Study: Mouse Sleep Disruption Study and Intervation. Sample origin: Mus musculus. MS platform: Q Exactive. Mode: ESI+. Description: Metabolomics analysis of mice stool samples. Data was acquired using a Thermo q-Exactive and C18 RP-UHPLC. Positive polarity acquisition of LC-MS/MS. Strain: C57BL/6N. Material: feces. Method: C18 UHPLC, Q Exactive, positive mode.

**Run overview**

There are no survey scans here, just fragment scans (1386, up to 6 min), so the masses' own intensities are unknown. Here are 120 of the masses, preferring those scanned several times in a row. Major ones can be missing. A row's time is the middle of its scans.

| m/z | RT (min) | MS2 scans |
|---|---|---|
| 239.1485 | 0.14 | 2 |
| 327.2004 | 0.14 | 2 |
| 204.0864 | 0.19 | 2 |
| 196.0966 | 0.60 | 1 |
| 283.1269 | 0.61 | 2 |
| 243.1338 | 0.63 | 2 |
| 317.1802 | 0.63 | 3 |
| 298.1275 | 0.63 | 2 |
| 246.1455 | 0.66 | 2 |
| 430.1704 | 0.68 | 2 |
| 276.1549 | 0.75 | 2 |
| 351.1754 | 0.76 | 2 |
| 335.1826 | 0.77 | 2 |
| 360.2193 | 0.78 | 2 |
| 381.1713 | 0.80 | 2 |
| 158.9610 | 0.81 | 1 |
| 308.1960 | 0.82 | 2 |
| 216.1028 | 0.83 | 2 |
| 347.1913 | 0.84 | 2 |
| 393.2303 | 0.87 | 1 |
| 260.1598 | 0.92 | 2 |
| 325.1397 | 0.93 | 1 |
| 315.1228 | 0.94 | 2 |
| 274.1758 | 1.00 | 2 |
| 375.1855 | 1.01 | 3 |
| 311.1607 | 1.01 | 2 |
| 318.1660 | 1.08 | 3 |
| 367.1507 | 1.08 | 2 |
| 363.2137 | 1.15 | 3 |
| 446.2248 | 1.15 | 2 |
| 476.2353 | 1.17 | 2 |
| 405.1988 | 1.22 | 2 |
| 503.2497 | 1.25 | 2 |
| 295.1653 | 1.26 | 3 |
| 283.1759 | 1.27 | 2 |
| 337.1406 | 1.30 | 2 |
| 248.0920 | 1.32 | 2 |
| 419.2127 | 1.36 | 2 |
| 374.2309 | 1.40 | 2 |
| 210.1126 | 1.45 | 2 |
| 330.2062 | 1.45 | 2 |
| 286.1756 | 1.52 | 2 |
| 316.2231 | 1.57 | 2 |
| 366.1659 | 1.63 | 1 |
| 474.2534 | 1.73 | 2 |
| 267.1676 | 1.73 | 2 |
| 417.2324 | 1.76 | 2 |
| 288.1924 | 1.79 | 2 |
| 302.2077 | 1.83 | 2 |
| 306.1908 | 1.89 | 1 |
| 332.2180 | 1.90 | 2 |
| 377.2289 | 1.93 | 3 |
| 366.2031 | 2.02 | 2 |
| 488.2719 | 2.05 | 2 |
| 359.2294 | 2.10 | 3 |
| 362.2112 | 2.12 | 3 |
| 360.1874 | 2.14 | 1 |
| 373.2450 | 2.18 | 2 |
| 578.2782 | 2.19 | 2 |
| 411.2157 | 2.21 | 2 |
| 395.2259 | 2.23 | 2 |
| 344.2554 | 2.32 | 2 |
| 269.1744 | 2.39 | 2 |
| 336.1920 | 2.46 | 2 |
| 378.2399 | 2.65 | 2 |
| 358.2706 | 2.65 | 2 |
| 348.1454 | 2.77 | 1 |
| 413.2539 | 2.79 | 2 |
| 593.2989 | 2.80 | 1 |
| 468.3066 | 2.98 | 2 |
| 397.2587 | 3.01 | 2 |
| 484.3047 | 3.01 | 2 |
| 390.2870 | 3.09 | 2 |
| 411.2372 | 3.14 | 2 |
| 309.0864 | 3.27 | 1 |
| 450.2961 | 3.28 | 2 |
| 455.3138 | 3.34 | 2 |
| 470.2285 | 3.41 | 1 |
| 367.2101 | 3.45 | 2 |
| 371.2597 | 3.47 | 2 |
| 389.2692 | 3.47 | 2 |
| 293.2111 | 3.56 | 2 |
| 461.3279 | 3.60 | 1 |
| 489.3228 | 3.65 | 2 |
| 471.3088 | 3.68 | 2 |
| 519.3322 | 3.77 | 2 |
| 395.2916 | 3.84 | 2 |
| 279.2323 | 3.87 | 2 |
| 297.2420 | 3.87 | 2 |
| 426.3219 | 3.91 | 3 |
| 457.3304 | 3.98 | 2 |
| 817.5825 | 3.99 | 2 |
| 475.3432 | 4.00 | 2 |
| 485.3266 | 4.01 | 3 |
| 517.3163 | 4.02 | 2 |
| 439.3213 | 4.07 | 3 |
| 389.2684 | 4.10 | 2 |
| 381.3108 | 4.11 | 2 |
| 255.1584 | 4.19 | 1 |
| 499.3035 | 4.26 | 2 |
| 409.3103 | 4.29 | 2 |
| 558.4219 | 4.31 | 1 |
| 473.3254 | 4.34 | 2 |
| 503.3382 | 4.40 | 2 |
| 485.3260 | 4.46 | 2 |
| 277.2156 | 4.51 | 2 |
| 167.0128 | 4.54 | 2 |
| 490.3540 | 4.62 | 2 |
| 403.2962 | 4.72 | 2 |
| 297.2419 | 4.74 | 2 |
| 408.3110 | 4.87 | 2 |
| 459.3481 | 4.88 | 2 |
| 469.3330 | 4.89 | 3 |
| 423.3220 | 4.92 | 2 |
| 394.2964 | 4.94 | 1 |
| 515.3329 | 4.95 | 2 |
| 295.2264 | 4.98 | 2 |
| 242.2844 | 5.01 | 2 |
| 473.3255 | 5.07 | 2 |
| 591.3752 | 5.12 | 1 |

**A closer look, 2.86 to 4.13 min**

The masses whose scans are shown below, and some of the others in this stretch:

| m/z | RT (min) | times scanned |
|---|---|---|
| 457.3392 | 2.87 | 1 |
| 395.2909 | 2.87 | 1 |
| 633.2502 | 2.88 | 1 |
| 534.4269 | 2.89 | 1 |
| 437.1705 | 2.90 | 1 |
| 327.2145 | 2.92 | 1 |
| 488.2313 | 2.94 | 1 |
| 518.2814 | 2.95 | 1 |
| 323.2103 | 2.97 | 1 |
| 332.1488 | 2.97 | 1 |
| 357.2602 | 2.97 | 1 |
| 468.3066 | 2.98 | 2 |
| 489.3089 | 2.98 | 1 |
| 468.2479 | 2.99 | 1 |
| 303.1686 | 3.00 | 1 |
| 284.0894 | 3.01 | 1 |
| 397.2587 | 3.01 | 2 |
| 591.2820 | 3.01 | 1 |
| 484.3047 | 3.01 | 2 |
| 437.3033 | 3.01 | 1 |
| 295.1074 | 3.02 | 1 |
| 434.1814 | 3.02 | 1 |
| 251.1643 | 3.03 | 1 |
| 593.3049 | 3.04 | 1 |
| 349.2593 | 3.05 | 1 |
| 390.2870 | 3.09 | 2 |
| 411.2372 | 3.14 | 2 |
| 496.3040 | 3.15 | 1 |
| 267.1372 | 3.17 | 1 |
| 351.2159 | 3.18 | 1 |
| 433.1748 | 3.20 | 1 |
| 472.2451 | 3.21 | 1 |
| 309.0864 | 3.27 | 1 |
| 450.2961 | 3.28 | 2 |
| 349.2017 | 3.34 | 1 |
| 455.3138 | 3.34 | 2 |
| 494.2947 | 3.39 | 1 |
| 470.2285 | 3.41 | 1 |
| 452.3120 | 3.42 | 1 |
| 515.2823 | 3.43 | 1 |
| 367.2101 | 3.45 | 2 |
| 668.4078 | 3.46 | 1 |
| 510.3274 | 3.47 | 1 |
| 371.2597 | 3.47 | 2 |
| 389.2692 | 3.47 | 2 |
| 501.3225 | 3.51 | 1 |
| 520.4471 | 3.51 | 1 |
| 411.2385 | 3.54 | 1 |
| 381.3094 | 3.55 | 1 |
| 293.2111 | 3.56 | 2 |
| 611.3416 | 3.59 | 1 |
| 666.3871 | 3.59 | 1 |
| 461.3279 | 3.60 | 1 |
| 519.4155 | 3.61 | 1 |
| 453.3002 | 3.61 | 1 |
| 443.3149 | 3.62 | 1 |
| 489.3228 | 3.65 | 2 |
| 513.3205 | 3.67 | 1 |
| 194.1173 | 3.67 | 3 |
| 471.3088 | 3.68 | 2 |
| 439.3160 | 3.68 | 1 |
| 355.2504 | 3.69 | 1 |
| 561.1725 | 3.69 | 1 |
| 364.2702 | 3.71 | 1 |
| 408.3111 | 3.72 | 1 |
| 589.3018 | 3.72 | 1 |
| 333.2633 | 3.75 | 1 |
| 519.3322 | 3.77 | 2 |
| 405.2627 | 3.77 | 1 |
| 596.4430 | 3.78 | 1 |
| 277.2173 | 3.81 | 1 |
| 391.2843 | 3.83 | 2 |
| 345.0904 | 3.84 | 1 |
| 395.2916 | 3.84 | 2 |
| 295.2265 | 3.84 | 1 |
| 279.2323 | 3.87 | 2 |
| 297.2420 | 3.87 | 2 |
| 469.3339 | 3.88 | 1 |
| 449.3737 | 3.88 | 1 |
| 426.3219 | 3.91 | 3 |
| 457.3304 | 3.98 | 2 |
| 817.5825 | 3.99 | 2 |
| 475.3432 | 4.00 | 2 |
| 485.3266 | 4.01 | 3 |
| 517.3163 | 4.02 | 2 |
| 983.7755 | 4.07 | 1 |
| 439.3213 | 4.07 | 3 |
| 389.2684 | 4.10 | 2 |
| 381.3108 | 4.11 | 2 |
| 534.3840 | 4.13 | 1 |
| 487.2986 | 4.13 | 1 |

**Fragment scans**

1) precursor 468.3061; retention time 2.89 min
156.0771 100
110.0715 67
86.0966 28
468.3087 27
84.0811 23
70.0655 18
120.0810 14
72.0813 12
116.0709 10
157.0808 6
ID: Ion formula probably C24H42N3O6+. This scan alone may not settle the call. (p = 0.74).
Peak formulas, by exact mass: 468.3087 = C24H42N3O6+ (precursor) | 156.0771 = C6H10N3O2+ | 116.0709 = C5H10NO2+ | 110.0715 = C5H8N3+ | 86.0966 = C5H12N+ | 84.0811 = C5H10N+ | 72.0813 = C4H10N+ | 70.0655 = C4H8N+

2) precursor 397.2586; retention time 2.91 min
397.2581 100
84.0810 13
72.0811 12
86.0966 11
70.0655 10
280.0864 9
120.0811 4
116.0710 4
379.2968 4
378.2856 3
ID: By mass alone: 116.0710 C5H10NO2+, 86.0966 C5H12N+, 84.0810 C5H10N+, 72.0811 C4H10N+, 70.0655 C4H8N+. Often a marker: 86.0966 (leucine or isoleucine immonium), 84.0810 (lysine or pipecolate immonium), 70.0655 (proline immonium); isomers are possible. Candidate ion formulas, none certain: C23H33N4O2+, score 0.32. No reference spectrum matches.

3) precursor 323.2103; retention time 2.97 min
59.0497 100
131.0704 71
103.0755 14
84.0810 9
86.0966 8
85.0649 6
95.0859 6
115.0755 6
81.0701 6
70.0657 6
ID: By mass alone: 95.0859 C7H11+, 86.0966 C5H12N+, 84.0810 C5H10N+, 81.0701 C6H9+, 70.0657 C4H8N+, 59.0497 C3H7O+. Formula: undetermined. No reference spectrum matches.

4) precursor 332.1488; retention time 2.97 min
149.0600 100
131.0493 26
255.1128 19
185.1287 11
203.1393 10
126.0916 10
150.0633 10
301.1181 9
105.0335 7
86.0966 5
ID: Ion formula probably C18H22NO5+. (p = 0.80).
Peak formulas, by exact mass: 149.0600 = C9H9O2+ loss of C9H13NO3 | 131.0493 = C9H7O+ | 126.0916 = C7H12NO+ | 105.0335 = C7H5O+ | 86.0966 = C5H12N+

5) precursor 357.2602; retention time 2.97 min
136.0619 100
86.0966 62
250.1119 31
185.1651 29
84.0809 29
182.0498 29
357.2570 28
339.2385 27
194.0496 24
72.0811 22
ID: Ion formula probably C15H37N2O7+. This ion alone may not settle the call. (p = 0.72).
Peak formulas, by exact mass: 357.2570 = C15H37N2O7+ (precursor) | 185.1651 = C10H21N2O+ | 86.0966 = C5H12N+ | 84.0809 = C5H10N+ | 72.0811 = C4H10N+

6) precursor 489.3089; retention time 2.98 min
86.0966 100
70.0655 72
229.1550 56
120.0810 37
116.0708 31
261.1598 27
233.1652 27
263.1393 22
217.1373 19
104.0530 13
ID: C26H41N4O5+; most likely C26H40N4O5 as [M+H]+. No structure assigned. This scan alone may not settle the call. (p = 0.90).
Peak formulas, by exact mass: 263.1393 = C14H19N2O3+ | 261.1598 = C15H21N2O2+ | 233.1652 = C14H21N2O+ | 229.1550 = C11H21N2O3+ | 116.0708 = C5H10NO2+ | 86.0966 = C5H12N+ | 70.0655 = C4H8N+

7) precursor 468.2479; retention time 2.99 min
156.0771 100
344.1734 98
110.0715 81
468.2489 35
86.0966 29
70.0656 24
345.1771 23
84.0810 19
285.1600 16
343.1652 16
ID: Ion formula C24H35N3NaO5+; adduct and structure open. This ion alone may not settle the call. (p = 0.92).
Peak formulas, by exact mass: 468.2489 = C24H35N3NaO5+ (precursor) | 156.0771 = C6H10N3O2+ | 110.0715 = C5H8N3+ | 86.0966 = C5H12N+ | 84.0810 = C5H10N+ | 70.0656 = C4H8N+

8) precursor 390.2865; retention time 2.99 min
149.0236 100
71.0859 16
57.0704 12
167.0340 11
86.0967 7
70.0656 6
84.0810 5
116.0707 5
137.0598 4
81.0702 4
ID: Ion formula probably C20H40NO6+. This scan alone may not settle the call. (p = 0.58).
Peak formulas, by exact mass: 167.0340 = C8H7O4+ | 149.0236 = C8H5O3+ | 137.0598 = C8H9O2+ | 71.0859 = C5H11+ | 57.0704 = C4H9+

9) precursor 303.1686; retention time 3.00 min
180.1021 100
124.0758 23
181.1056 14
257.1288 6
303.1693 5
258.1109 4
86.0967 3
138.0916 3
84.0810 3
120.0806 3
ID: Ion formula probably C17H23N2O3+. (p = 0.53).
Peak formulas, by exact mass: 303.1693 = C17H23N2O3+ (precursor) | 257.1288 = C15H17N2O2+ loss of C2H6O | 180.1021 = C10H14NO2+ loss of C7H9NO | 124.0758 = C7H10NO+ loss of C10H13NO2

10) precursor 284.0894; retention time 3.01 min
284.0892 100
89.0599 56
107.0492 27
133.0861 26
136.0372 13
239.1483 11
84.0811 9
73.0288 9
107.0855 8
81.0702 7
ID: Ion formula probably C14H15NNaO4+. (p = 0.56).
Possible structures for C14H15NO4 [M+Na]+ (probability): O=C(CCc1ccc(O)cc1)N1CCC2OC2C1=O (in silico), p=0.12 | not listed, p=0.88
Peak formulas, by exact mass: 284.0892 = C14H15NNaO4+ (precursor) | 136.0372 = C5H7NNaO2+ loss of C9H8O2 | 107.0855 = C8H11+ loss of C6H4NNaO4 | 107.0492 = C7H7O+ loss of C7H8NNaO3 | 84.0811 = C5H10N+ | 81.0702 = C6H9+ | 73.0288 = C3H5O2+

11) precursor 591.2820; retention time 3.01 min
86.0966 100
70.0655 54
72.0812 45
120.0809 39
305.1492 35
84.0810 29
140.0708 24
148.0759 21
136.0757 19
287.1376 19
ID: By mass alone: 86.0966 C5H12N+, 84.0810 C5H10N+, 72.0812 C4H10N+, 70.0655 C4H8N+. Often a marker: 86.0966 (leucine or isoleucine immonium), 84.0810 (lysine or pipecolate immonium), 70.0655 (proline immonium); isomers are possible. Formula: undetermined. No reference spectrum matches.

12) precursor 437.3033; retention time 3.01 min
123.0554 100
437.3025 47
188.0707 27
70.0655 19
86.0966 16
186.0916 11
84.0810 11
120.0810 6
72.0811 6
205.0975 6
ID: By mass alone: 86.0966 C5H12N+, 84.0810 C5H10N+, 72.0811 C4H10N+, 70.0655 C4H8N+. Often a marker: 86.0966 (leucine or isoleucine immonium), 70.0655 (proline immonium); isomers are possible. Candidate ion formulas, none certain: C24H41N2O5+, score 0.11. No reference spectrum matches.

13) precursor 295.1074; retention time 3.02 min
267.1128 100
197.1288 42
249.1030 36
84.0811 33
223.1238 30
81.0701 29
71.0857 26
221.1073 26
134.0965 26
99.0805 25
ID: Ion formula probably C17H15N2O3+. (p = 0.55).
Peak formulas, by exact mass: 267.1128 = C16H15N2O2+ loss of CO | 249.1030 = C16H13N2O+ loss of CH2O2 | 223.1238 = C15H15N2+ loss of C2O3 | 221.1073 = C15H13N2+ loss of C2H2O3 | 81.0701 = C6H9+

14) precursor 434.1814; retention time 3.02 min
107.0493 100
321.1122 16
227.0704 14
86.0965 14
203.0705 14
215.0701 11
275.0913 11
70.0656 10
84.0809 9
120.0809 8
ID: C22H28NO8+; most likely C22H24O8 as [M+NH4]+. No structure assigned. (p = 0.96).
Peak formulas, by exact mass: 321.1122 = C20H17O4+ | 275.0913 = C15H15O5+ loss of C7H13NO3 | 227.0704 = C14H11O3+ | 215.0701 = C13H11O3+ | 203.0705 = C12H11O3+ | 107.0493 = C7H7O+

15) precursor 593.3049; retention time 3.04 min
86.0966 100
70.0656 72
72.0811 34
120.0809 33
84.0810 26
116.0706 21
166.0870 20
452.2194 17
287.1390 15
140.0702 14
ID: By mass alone: 116.0706 C5H10NO2+, 86.0966 C5H12N+, 84.0810 C5H10N+, 72.0811 C4H10N+, 70.0656 C4H8N+. Often a marker: 86.0966 (leucine or isoleucine immonium), 84.0810 (lysine or pipecolate immonium), 70.0656 (proline immonium); isomers are possible. Formula: undetermined. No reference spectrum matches.

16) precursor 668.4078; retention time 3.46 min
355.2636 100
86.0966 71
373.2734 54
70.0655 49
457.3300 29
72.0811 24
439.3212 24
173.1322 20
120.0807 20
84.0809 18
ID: By mass alone: 173.1322 C13H17+, 86.0966 C5H12N+, 84.0809 C5H10N+, 72.0811 C4H10N+, 70.0655 C4H8N+. Often a marker: 86.0966 (leucine or isoleucine immonium), 84.0809 (lysine or pipecolate immonium), 70.0655 (proline immonium); isomers are possible. Formula: undetermined. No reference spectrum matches.

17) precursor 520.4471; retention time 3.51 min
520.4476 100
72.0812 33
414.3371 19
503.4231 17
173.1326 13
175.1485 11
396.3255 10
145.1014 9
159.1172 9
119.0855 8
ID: C31H58N3O3+; most likely C31H57N3O3 as [M+H]+. No structure assigned. (p = 0.99).
Possible structures for C31H57N3O3 [M+H]+ (probability): CC(CCC(=O)O)C1CCC2C3C(O)CC4CC(NCCCNCCCCN)CCC4(C)C3CCC12C, p=0.09 | CC(CCC(=O)NCCCNCCCCN)C1CCC2C3CC(O)C4CC(O)CCC4(C)C3CCC12C (in silico), p=0.06 | not listed, p=0.85
Peak formulas, by exact mass: 520.4476 = C31H58N3O3+ (precursor) | 503.4231 = C31H55N2O3+ loss of NH3 | 175.1485 = C13H19+ | 173.1326 = C13H17+ | 159.1172 = C12H15+ | 145.1014 = C11H13+ | 119.0855 = C9H11+ | 72.0812 = C4H10N+

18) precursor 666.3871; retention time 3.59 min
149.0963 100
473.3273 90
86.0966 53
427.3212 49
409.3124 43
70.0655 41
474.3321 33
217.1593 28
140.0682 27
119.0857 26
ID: Ion formula C35H56NO11+; adduct and structure open. (p = 0.96).
Peak formulas, by exact mass: 473.3273 = C29H45O5+ loss of C6H11NO6 | 427.3212 = C28H43O3+ | 409.3124 = C28H41O2+ | 217.1593 = C15H21O+ | 149.0963 = C10H13O+ | 119.0857 = C9H11+

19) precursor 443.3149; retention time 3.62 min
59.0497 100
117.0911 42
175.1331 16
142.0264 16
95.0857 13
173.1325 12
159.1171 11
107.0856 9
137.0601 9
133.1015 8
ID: Ion formula C28H43O4+; adduct and structure open. (p = 0.92).
Peak formulas, by exact mass: 175.1331 = C9H19O3+ | 173.1325 = C13H17+ | 159.1171 = C12H15+ | 142.0264 = C6H6O4+• | 137.0601 = C8H9O2+ | 133.1015 = C10H13+ | 117.0911 = C6H13O2+ | 107.0856 = C8H11+ | 95.0857 = C7H11+ | 59.0497 = C3H7O+

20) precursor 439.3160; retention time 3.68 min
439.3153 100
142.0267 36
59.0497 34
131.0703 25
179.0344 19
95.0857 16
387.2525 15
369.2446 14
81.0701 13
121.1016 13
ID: Ion formula probably C24H43N2O5+. This ion alone may not settle the call. (p = 0.59).
Peak formulas, by exact mass: 439.3153 = C24H43N2O5+ (precursor) | 179.0344 = C9H7O4+ | 142.0267 = C6H6O4+• | 131.0703 = C6H11O3+ | 121.1016 = C9H13+ | 95.0857 = C7H11+ | 81.0701 = C6H9+ | 59.0497 = C3H7O+

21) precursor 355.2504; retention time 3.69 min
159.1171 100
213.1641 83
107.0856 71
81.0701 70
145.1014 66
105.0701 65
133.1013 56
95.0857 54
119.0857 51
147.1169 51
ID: C20H35O5+; most likely C20H34O5 as [M+H]+. No structure assigned. (p = 0.75).
Peak formulas, by exact mass: 159.1171 = C12H15+ | 147.1169 = C11H15+ | 145.1014 = C11H13+ | 133.1013 = C10H13+ | 119.0857 = C9H11+ | 107.0856 = C8H11+ | 105.0701 = C8H9+ | 95.0857 = C7H11+ | 81.0701 = C6H9+

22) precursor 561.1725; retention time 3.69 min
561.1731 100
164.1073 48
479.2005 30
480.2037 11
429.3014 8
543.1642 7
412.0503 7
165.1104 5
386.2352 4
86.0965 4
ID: Ion formula C27H33N2O7S2+; adduct and structure open. (p = 0.95). Likely class: Benzene and substituted derivatives.
Possible structures for C27H33N2O7S2 [M]+ (probability): patent blue V, CCN(CC)c1ccc(C(=C2C=CC(=[N+](CC)CC)C=C2)c2cc(O)c(S(=O)(=O)O)cc2S(=O)(=O)O)cc1, p=0.23 | not listed, p=0.77
Peak formulas, by exact mass: 561.1731 = C27H33N2O7S2+ (precursor) | 543.1642 = C27H31N2O6S2+ loss of H2O | 479.2005 = C27H31N2O4S+ loss of H2O3S | 164.1073 = C10H14NO+ | 86.0965 = C5H12N+

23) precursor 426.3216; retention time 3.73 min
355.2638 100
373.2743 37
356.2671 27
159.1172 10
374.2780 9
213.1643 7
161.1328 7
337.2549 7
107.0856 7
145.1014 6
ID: Likely Muricholic acid, CC(CCC(=O)O)C1CCC2C3C(O)C(O)C4CC(O)CCC4(C)C3CCC12C (C24H40O5, [M+NH4]+). (p = 0.72). Likely class: Steroids and steroid derivatives.
Possible structures for C24H40O5 [M+NH4]+ (probability): Muricholic acid, CC(CCC(=O)O)C1CCC2C3C(O)C(O)C4CC(O)CCC4(C)C3CCC12C, p=0.72 | CC(CCC(=O)O)C1CCC2C3C(O)CC4CC(O)CCC4(C)C3C(O)CC12C, p=0.05 | not listed, p=0.23
Peak formulas, by exact mass: 373.2743 = C24H37O3+ loss of 2 H2O + NH3 | 355.2638 = C24H35O2+ | 337.2549 = C24H33O+ | 213.1643 = C16H21+ | 161.1328 = C12H17+ | 159.1172 = C12H15+ | 145.1014 = C11H13+ | 107.0856 = C8H11+

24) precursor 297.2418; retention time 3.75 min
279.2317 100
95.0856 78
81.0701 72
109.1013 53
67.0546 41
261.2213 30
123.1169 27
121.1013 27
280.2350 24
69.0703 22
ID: A weak lead: FA 18:1;O2, C18H34O4, [M+H-H2O]+. (p = 0.55).
Peak formulas, by exact mass: 279.2317 = C18H31O2+ loss of H2O | 261.2213 = C18H29O+ loss of 2 H2O | 123.1169 = C9H15+ loss of C9H18O3 | 121.1013 = C9H13+ loss of C9H20O3 | 109.1013 = C8H13+ loss of C10H20O3 | 95.0856 = C7H11+ | 81.0701 = C6H9+ | 69.0703 = C5H9+ | 67.0546 = C5H7+

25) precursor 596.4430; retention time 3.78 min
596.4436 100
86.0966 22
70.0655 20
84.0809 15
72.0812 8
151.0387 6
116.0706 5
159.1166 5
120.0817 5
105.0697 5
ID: By mass alone: 159.1166 C12H15+, 116.0706 C5H10NO2+, 105.0697 C8H9+, 86.0966 C5H12N+, 84.0809 C5H10N+, 72.0812 C4H10N+, 70.0655 C4H8N+. Often a marker: 86.0966 (leucine or isoleucine immonium), 84.0809 (lysine or pipecolate immonium), 70.0655 (proline immonium); isomers are possible. Candidate ion formulas, none certain: C36H58N3O4+, score 0.11. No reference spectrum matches.

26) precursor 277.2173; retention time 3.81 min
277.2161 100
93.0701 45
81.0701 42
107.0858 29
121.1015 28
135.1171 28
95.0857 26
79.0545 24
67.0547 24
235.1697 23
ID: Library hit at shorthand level: FA 18:4 | C18H28O2 | [M+H]+. Double-bond position and branching are not determined. (fatty acid).
Peak formulas, by exact mass: 277.2161 = C18H29O2+ (precursor) | 235.1697 = C15H23O2+ loss of C3H6 | 135.1171 = C10H15+ loss of C8H14O2 | 121.1015 = C9H13+ loss of C9H16O2 | 107.0858 = C8H11+ loss of C10H18O2 | 95.0857 = C7H11+ loss of C11H18O2 | 93.0701 = C7H9+ loss of C11H20O2 | 81.0701 = C6H9+ loss of C12H20O2 | 79.0545 = C6H7+ loss of C12H22O2 | 67.0547 = C5H7+

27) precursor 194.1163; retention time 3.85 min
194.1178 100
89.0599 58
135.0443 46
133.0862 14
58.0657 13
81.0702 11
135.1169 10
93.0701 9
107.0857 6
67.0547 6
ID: Ion formula C11H16NO2+; adduct and structure open. (p = 1.00).
Possible structures for C11H16NO2 [M]+ (probability): (4-carboxyphenyl)methyl-trimethylazanium, C[N+](C)(C)Cc1ccc(C(=O)O)cc1, p=0.15 | not listed, p=0.85
Peak formulas, by exact mass: 194.1178 = C11H16NO2+ (precursor) | 135.1169 = C10H15+ loss of CHNO2 | 135.0443 = C8H7O2+ loss of C3H9N | 107.0857 = C8H11+ loss of C3H5NO2 | 93.0701 = C7H9+ loss of C4H7NO2 | 81.0702 = C6H9+ loss of C5H7NO2 | 67.0547 = C5H7+ loss of C6H9NO2 | 58.0657 = C3H8N+ loss of C8H8O2

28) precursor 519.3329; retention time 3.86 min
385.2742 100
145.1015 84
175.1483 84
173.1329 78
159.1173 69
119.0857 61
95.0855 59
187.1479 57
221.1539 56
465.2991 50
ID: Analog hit: ilexgeninA | CC1CCC2(C(=O)O)CCC3(C)C(=CCC4C5(C)CCC(O)C(C)(C(=O)O)C5CCC43C)C2C1(C)O | [M+H]+ | delta +15.9949 | +O. Likely C30H46O7, observed as [M+H]+. Treat the relationship as a lead only.
Peak formulas, by exact mass: 221.1539 = C14H21O2+ | 187.1479 = C14H19+ | 175.1483 = C13H19+ | 173.1329 = C13H17+ | 159.1173 = C12H15+ | 145.1015 = C11H13+ | 119.0857 = C9H11+ | 95.0855 = C7H11+

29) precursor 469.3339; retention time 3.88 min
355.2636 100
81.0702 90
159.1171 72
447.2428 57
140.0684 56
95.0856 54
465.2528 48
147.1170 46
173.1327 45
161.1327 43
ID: Ion formula C30H45O4+; adduct and structure open. This scan alone may not settle the call. (p = 0.92).
Peak formulas, by exact mass: 355.2636 = C24H35O2+ loss of C6H10O2 | 173.1327 = C13H17+ | 161.1327 = C12H17+ | 159.1171 = C12H15+ | 147.1170 = C11H15+ | 95.0856 = C7H11+ | 81.0702 = C6H9+

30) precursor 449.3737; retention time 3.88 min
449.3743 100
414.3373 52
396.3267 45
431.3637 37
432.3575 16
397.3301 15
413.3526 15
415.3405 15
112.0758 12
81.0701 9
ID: C27H49N2O3+; most likely C27H48N2O3 as [M+H]+. No structure assigned. (p = 0.80). Likely class: Steroids and steroid derivatives.
Possible structures for C27H48N2O3 [M+H]+ (probability): CC(CCC(=O)NCCCN)C1CCC2C3CCC4CC(O)CCC4(C)C3CC(O)C12C (in silico), p=0.05 | CC(CCC(=O)NCCCN)C1CCC2C3CC(O)C4CC(O)CCC4(C)C3CCC12C (in silico), p=0.05 | not listed, p=0.90
Peak formulas, by exact mass: 449.3743 = C27H49N2O3+ (precursor) | 431.3637 = C27H47N2O2+ loss of H2O | 414.3373 = C27H44NO2+ loss of H2O + NH3 | 413.3526 = C27H45N2O+ loss of 2 H2O | 396.3267 = C27H42NO+ loss of 2 H2O + NH3 | 112.0758 = C6H10NO+ | 81.0701 = C6H9+

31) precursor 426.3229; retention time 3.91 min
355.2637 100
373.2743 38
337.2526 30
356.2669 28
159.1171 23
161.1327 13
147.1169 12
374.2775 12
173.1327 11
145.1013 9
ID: Tentative: cholic acid (C24H40O5, [M+NH4]+), C(CC(C)C1CCC2C3C(O)CC4CC(O)CCC4(C)C3CC(O)C12C)C(=O)O, or a close isomer. Belongs to Lipids and lipid-like molecules > Steroids and steroid derivatives.
Peak formulas, by exact mass: 373.2743 = C24H37O3+ loss of 2 H2O + NH3 | 355.2637 = C24H35O2+ | 337.2526 = C24H33O+ | 173.1327 = C13H17+ | 161.1327 = C12H17+ | 159.1171 = C12H15+ | 147.1169 = C11H15+ | 145.1013 = C11H13+

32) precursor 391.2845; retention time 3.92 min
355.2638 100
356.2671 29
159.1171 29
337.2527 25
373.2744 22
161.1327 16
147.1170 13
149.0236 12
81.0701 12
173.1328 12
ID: C24H39O4+; most likely C24H38O4 as [M+H]+. No structure assigned. (p = 0.81).
Possible structures for C24H38O4 [M+H]+ (probability): 3beta,6beta-Dihydroxychol-4-en-24-oic Acid, CC(CCC(=O)O)C1CCC2C3CC(O)C4=CC(O)CCC4(C)C3CCC12C, p=0.06 | 3beta,7beta-Dihydroxychol-5-en-24-oic Acid, CC(CCC(=O)O)C1CCC2C3C(O)C=C4CC(O)CCC4(C)C3CCC12C, p=0.06 | not listed, p=0.88
Peak formulas, by exact mass: 373.2744 = C24H37O3+ loss of H2O | 355.2638 = C24H35O2+ loss of 2 H2O | 337.2527 = C24H33O+ loss of 3 H2O | 173.1328 = C13H17+ | 161.1327 = C12H17+ | 159.1171 = C12H15+ | 149.0236 = C8H5O3+ | 147.1170 = C11H15+ | 81.0701 = C6H9+

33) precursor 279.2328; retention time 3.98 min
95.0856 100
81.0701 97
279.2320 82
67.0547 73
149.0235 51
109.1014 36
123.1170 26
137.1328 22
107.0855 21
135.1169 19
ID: This mass peaks at the same time as that of scan 24, and together they fit one molecule, C18H34O4, as [M+H-H2O]+ there and [M+H-2H2O]+ here. The ion is then C18H31O2+.
Peak formulas, by exact mass: 279.2320 = C18H31O2+ (precursor) | 137.1328 = C10H17+ loss of C8H14O2 | 135.1169 = C10H15+ loss of C8H16O2 | 123.1170 = C9H15+ loss of C9H16O2 | 109.1014 = C8H13+ loss of C10H18O2 | 107.0855 = C8H11+ loss of C10H20O2 | 95.0856 = C7H11+ loss of C11H20O2 | 81.0701 = C6H9+ loss of C12H22O2 | 67.0547 = C5H7+

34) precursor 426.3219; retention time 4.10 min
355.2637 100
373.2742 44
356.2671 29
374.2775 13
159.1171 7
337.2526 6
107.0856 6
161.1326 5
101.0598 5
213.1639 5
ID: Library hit: cholic acid; C24H40O5; [M+NH4]+; CC(CCC(=O)O)C1CCC2C3C(O)CC4CC(O)CCC4(C)C3CC(O)C12C. Class: Lipids and lipid-like molecules > Steroids and steroid derivatives.
Peak formulas, by exact mass: 373.2742 = C24H37O3+ loss of 2 H2O + NH3 | 355.2637 = C24H35O2+ | 337.2526 = C24H33O+ | 213.1639 = C16H21+ | 161.1326 = C12H17+ | 159.1171 = C12H15+ | 107.0856 = C8H11+ | 101.0598 = C5H9O2+

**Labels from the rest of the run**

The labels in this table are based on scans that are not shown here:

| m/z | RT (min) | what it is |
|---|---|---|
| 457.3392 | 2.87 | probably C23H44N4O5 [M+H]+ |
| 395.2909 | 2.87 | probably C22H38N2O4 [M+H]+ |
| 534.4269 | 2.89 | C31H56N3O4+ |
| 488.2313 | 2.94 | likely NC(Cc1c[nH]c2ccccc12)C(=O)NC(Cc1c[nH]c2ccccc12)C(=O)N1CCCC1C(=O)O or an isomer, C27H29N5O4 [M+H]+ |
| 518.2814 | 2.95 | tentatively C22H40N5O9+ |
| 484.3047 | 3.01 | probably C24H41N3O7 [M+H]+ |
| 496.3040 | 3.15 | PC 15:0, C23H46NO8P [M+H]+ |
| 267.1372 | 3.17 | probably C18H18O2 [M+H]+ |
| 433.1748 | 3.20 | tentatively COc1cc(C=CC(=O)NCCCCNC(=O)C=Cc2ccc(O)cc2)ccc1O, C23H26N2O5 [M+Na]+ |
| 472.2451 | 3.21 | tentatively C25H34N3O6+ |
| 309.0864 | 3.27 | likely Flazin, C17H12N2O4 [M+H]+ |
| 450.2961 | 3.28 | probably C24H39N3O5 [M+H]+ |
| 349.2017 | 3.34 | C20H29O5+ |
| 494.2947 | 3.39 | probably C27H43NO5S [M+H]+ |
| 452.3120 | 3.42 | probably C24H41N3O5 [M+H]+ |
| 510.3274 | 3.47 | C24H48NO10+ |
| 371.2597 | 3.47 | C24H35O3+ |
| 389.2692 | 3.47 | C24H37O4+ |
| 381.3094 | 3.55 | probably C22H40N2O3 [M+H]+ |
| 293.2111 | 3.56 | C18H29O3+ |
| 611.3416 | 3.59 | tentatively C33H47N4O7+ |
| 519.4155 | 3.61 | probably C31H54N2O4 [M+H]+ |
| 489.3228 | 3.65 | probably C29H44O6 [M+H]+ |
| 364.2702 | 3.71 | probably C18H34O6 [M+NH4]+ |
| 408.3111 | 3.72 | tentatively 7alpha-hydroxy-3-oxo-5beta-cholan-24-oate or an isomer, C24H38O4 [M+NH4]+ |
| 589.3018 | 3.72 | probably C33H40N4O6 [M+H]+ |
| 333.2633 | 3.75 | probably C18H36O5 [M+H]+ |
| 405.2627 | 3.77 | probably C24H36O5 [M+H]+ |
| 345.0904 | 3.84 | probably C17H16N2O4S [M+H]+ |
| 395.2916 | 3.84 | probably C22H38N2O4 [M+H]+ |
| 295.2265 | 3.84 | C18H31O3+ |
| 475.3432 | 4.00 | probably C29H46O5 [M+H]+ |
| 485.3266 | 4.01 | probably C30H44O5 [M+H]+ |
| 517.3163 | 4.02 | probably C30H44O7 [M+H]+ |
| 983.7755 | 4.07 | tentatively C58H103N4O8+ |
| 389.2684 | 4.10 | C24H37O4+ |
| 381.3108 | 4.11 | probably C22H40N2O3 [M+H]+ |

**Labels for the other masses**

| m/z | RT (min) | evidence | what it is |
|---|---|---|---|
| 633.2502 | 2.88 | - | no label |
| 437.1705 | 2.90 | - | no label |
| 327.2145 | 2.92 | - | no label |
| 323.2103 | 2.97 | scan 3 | no label |
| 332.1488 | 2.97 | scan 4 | tentatively C18H22NO5+ |
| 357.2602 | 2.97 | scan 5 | tentatively C15H37N2O7+ |
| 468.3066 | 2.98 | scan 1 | tentatively C24H42N3O6+ |
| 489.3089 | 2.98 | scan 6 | probably C26H40N4O5 [M+H]+ |
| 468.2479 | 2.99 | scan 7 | probably C24H35N3NaO5+ |
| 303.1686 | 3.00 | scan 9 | tentatively C17H23N2O3+ |
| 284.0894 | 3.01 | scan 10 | tentatively C14H15NNaO4+ |
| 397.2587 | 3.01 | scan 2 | no label |
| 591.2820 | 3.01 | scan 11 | no label |
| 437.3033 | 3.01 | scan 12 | no label |
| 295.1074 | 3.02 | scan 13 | tentatively C17H15N2O3+ |
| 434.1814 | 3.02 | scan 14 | probably C22H24O8 [M+NH4]+ |
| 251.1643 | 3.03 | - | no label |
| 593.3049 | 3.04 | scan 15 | no label |
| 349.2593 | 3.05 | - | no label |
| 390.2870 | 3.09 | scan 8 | tentatively C20H40NO6+ |
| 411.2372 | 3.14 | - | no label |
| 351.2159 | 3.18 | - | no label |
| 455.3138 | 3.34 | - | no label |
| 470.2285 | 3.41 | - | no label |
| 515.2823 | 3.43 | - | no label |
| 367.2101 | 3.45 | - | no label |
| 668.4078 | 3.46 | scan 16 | no label |
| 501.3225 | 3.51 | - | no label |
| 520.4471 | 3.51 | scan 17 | probably C31H57N3O3 [M+H]+ |
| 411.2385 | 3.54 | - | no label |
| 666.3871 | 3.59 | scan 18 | C35H56NO11+ |
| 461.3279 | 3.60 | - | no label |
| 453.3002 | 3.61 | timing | probably [M+H-2H2O]+ of the molecule that gives 489.3228 (C29H44O6) |
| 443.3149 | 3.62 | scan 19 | C28H43O4+ |
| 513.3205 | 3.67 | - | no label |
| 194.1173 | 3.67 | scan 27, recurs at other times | C11H16NO2+ (perhaps background, or a peak's tail) |
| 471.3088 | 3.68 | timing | probably [M+H-H2O]+ of the molecule that gives 489.3228 (C29H44O6) |
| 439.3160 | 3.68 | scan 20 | tentatively C24H43N2O5+ |
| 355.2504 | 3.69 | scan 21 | probably C20H34O5 [M+H]+ |
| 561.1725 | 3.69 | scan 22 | C27H33N2O7S2+ |
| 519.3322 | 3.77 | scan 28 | probably C30H46O7 [M+H]+ |
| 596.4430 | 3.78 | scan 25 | no label |
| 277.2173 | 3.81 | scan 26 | putatively FA 18:4, C18H28O2 [M+H]+ |
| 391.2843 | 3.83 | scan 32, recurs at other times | probably C24H38O4 [M+H]+ (perhaps background, or a peak's tail) |
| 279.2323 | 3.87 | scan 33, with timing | probably [M+H-2H2O]+ of the molecule that gives 297.2420 (tentatively FA 18:1;O2) |
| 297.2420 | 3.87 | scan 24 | tentatively FA 18:1;O2, C18H34O4 [M+H-H2O]+ |
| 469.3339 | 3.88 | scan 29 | probably C30H45O4+ |
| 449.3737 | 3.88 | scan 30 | probably C27H48N2O3 [M+H]+ |
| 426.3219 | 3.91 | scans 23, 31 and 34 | likely Muricholic acid, C24H40O5 [M+NH4]+ |
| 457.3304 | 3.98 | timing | probably [M+H-H2O]+ of the molecule that gives 475.3432 (C29H46O5) |
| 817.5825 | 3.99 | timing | probably [2M+H]+ of the molecule that gives 426.3219 (likely Muricholic acid) |
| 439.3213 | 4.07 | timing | probably [M+H-2H2O]+ of the molecule that gives 475.3432 (C29H46O5) |
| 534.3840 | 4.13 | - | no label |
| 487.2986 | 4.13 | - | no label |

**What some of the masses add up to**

- At 3.65 min, 3 masses probably come from one molecule, C29H44O6: 489.3228 [M+H]+, 471.3088 [M+H-H2O]+ and 453.3002 [M+H-2H2O]+.
- At 3.87 min, 2 masses probably come from one molecule, tentatively FA 18:1;O2 (C18H34O4): 297.2420 [M+H-H2O]+ and 279.2323 [M+H-2H2O]+.
- At 3.91 min, 2 masses probably come from one molecule, likely Muricholic acid (C24H40O5): 426.3219 [M+NH4]+ and 817.5825 [2M+H]+.
- At 4.00 min, 3 masses probably come from one molecule, C29H46O5: 475.3432 [M+H]+, 457.3304 [M+H-H2O]+ and 439.3213 [M+H-2H2O]+.